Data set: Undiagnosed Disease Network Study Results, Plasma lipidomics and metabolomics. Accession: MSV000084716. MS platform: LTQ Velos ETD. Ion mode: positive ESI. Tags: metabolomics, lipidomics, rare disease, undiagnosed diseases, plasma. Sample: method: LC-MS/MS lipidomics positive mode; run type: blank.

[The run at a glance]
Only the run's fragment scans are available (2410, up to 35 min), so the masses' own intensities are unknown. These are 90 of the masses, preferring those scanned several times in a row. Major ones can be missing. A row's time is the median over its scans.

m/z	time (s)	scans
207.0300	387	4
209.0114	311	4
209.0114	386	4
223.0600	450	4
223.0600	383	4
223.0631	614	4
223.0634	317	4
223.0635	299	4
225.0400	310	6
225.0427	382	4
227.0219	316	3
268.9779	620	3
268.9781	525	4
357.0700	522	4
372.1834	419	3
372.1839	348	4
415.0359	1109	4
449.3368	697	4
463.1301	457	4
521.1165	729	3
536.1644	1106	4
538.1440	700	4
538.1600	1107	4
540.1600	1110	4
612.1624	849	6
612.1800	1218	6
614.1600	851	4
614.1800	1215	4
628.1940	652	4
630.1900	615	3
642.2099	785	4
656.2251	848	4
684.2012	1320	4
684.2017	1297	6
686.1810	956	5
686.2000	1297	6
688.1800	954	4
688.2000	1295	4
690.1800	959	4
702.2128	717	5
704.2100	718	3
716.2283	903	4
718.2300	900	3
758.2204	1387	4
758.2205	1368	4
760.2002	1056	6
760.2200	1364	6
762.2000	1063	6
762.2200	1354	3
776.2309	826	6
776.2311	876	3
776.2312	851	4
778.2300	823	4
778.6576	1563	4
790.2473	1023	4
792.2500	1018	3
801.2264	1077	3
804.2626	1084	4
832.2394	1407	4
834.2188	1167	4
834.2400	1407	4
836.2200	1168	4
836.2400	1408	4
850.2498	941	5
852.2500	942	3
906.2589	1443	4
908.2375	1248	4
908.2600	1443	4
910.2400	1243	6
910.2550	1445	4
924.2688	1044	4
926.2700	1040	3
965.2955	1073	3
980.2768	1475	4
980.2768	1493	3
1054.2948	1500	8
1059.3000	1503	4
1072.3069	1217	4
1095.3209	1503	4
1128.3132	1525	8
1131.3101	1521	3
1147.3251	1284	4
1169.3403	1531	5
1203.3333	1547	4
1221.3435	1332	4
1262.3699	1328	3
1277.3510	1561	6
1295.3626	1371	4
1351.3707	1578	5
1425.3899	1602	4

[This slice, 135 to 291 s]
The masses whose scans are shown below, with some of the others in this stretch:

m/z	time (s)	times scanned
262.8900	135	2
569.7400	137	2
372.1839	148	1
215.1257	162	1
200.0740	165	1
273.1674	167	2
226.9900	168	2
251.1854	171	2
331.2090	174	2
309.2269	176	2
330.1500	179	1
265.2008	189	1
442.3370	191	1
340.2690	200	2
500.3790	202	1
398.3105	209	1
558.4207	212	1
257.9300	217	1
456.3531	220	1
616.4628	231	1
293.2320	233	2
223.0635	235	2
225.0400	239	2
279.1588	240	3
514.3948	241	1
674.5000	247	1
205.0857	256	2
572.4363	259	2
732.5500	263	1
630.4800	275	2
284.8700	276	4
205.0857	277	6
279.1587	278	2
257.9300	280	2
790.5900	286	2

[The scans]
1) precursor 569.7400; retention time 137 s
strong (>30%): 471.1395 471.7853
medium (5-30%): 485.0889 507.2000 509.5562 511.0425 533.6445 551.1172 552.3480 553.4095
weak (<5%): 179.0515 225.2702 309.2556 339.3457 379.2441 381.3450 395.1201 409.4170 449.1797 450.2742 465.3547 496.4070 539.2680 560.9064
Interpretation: Likely inorganic or metal-containing ion. This scan alone may not settle the call.

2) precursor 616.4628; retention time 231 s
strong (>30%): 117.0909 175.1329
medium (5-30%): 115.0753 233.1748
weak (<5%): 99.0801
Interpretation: PPG (10), CC(O)COC(C)COC(C)COC(C)COC(C)COC(C)COC(C)COC(C)COC(C)COC(C)CO or a close isomer (C30H62O11, [M+NH4]+). Class: Organooxygen compounds.
Annotated peaks: 115.0753 C6H11O2+ | 117.0909 C6H13O2+ | 175.1329 C9H19O3+ | 233.1748 C12H25O4+
Chance of each structure for C30H62O11 [M+NH4]+: PPG (10), CC(O)COC(C)COC(C)COC(C)COC(C)COC(C)COC(C)COC(C)COC(C)COC(C)CO (0.48) | CC(O)COC(C)COC(C)COC(C)COC(C)COCC(C)OCC(C)OCC(C)OCC(C)OCC(C)O (0.10) | none of these (0.42)

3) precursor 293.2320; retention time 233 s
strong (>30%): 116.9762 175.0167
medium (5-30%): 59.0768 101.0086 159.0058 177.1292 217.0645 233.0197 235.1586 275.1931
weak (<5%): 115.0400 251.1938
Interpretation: Ion formula C15H33O5+; adduct and structure open. This scan alone may not settle the call. Much of the strong signal is not assigned to this ion.

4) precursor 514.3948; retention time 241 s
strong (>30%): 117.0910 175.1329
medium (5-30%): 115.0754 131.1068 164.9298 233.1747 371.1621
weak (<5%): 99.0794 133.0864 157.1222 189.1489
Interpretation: Ion C25H56NO9+, likely [M+NH4]+ of C25H52O9; structure open. Class: Organooxygen compounds.
Annotated peaks: 115.0754 C6H11O2+ | 117.0910 C6H13O2+ | 131.1068 C7H15O2+ | 175.1329 C9H19O3+ | 189.1489 C10H21O3+ | 233.1747 C12H25O4+
Chance of each structure for C25H52O9 [M+NH4]+: COC(C)COC(C)COC(C)COC(C)COC(C)COC(C)COC(C)COC(C)CO (0.16) | COCC(C)OCC(C)OCC(C)OCC(C)OCC(C)OCC(C)OCC(C)OCC(C)O (0.14) | none of these (0.70)

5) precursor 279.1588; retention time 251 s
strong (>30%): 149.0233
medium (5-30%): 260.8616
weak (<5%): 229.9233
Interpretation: Ion C16H23O4+, likely [M+H]+ of C16H22O4; structure open. Class: Benzene and substituted derivatives.
Annotated peaks: 149.0233 C8H5O3+ loss of C8H18O
Chance of each structure for C16H22O4 [M+H]+: Dibutyl phthalate, CCCCOC(=O)c1ccccc1C(=O)OCCCC (0.26) | Octyl hydrogen phthalate, CCCCCCCCOC(=O)c1ccccc1C(=O)O (0.07) | Diisobutyl phthalate, CC(C)COC(=O)c1ccccc1C(=O)OCC(C)C (0.06) | none of these (0.61)

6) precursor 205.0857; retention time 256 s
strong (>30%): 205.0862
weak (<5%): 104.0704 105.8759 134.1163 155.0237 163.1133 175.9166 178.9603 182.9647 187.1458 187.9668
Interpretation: Ion formula probably C12H13O3+. This scan alone may not settle the call.

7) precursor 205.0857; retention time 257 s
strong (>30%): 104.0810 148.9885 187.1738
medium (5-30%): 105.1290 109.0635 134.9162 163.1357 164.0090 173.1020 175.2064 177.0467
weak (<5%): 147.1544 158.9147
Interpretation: Ion formula probably C12H13O3+. This scan alone may not settle the call. Much of the strong signal is not assigned to this ion.

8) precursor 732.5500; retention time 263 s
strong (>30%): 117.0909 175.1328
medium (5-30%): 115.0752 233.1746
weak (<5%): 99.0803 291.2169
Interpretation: [M+NH4]+ of C36H74O13, probably PPG (12), CC(O)COC(C)COC(C)COC(C)COC(C)COC(C)COC(C)COC(C)COC(C)COC(C)COC(C)COC(C)CO. Class: Organooxygen compounds.
Annotated peaks: 115.0752 C6H11O2+ | 117.0909 C6H13O2+ | 175.1328 C9H19O3+ | 233.1746 C12H25O4+
Chance of each structure for C36H74O13 [M+NH4]+: PPG (12), CC(O)COC(C)COC(C)COC(C)COC(C)COC(C)COC(C)COC(C)COC(C)COC(C)COC(C)COC(C)CO (0.89) | none of these (0.11)

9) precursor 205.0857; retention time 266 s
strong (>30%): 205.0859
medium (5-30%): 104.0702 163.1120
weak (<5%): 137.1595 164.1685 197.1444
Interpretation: Ion formula probably C12H13O3+. This scan alone may not settle the call.

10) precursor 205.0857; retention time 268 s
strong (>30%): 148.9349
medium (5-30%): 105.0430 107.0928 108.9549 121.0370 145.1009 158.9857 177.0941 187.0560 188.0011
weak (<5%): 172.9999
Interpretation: Ion formula probably C12H13O3+. This scan alone may not settle the call. Much of the strong signal is not assigned to this ion.

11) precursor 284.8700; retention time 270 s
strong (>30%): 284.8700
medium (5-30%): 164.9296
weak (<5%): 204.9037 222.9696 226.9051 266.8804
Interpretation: Likely inorganic or metal-containing ion.

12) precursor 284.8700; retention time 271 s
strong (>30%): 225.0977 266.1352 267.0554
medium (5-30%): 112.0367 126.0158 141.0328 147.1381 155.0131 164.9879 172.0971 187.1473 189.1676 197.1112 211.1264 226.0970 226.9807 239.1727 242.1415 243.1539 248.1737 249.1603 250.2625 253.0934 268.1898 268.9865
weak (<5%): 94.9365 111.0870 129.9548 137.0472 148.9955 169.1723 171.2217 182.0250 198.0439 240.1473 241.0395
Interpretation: Likely inorganic or metal-containing ion. This scan alone may not settle the call.

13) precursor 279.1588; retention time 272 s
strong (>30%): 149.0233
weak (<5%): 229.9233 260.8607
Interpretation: Ion C16H23O4+, likely [M+H]+ of C16H22O4; structure open. Class: Benzene and substituted derivatives.
Annotated peaks: 149.0233 C8H5O3+ loss of C8H18O

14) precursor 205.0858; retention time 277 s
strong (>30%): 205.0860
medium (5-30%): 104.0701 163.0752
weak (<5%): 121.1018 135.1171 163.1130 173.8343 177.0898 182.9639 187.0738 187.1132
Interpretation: Ion formula probably C12H13O3+.

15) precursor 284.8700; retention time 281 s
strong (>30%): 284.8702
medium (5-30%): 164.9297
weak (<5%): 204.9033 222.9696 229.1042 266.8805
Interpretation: Likely inorganic or metal-containing ion.

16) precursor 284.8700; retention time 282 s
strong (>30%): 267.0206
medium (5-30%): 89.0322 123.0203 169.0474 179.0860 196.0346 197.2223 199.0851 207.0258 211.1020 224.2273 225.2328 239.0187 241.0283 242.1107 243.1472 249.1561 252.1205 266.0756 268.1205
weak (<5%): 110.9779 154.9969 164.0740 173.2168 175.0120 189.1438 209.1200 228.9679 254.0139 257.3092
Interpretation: Likely inorganic or metal-containing ion. This scan alone may not settle the call.

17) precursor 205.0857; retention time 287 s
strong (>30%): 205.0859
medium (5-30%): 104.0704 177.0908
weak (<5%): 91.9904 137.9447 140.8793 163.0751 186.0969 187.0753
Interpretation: Ion formula probably C12H13O3+.
Annotated peaks: 163.0751 C10H11O2+ loss of C2H2O | 177.0908 C11H13O2+ loss of CO | 187.0753 C12H11O2+ loss of H2O | 205.0859 C12H13O3+ precursor
Chance of each structure: 7,8-dihydroxy-3,5,7-trimethyl-8H-isochromen-6-one, CC1=CC2=C(C)C(=O)C(C)(O)C(O)C2=CO1 as [M+H-H2O]+ (0.16) | 4-ethenyl-6-methyl-3,4-dihydro-2H-chromene-5,8-dione, C=CC1CCOC2=C1C(=O)C(C)=CC2=O as [M+H]+ (0.10) | 3-acetyl-2-propanoylbenzaldehyde, CCC(=O)c1c(C=O)cccc1C(C)=O as [M+H]+ (0.04) | none of these (0.70)

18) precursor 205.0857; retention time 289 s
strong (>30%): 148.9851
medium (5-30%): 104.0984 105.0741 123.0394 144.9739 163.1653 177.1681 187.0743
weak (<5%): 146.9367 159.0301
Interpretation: Ion formula probably C12H13O3+. This scan alone may not settle the call. Much of the strong signal is not assigned to this ion.

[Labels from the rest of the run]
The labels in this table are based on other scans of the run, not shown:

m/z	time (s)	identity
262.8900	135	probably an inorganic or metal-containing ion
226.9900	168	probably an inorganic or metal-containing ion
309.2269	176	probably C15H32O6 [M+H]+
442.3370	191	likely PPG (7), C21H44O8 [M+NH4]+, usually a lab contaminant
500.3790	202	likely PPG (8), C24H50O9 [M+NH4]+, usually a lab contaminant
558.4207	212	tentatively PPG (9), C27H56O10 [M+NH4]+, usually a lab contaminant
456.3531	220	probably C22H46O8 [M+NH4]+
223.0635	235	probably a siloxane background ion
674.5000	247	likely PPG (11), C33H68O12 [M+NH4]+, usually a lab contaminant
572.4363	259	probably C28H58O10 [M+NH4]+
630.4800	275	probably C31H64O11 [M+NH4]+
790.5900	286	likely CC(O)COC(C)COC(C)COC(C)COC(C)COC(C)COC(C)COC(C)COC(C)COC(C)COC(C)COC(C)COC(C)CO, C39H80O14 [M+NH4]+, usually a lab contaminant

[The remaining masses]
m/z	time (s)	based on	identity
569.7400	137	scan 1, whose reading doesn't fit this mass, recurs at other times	not assigned (perhaps background, or a peak's tail)
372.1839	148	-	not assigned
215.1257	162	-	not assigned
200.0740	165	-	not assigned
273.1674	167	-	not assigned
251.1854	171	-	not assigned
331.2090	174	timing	probably [M+Na]+ of the molecule that gives 309.2269 (C15H32O6)
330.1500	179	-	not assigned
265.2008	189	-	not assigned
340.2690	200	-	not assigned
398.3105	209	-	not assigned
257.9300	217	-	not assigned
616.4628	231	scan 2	PPG (10) or an isomer, C30H62O11 [M+NH4]+, usually a lab contaminant
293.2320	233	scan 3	probably C15H33O5+ (the spectrum may be mixed)
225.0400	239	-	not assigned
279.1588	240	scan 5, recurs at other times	probably C16H22O4 [M+H]+ (perhaps background, or a peak's tail)
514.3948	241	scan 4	probably C25H52O9 [M+NH4]+
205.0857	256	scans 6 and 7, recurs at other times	tentatively C12H13O3+ (perhaps background, or a peak's tail)
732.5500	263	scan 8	likely PPG (12), C36H74O13 [M+NH4]+, usually a lab contaminant
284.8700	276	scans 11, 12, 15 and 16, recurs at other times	probably an inorganic or metal-containing ion (perhaps background, or a peak's tail)
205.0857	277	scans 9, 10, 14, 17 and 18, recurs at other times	tentatively C12H13O3+ (perhaps background, or a peak's tail)
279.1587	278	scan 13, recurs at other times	probably C16H22O4 [M+H]+ (perhaps background, or a peak's tail)
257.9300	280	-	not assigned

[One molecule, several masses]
- At 176 s, 2 masses probably come from one molecule, C15H32O6: 309.2269 [M+H]+ and 331.2090 [M+Na]+.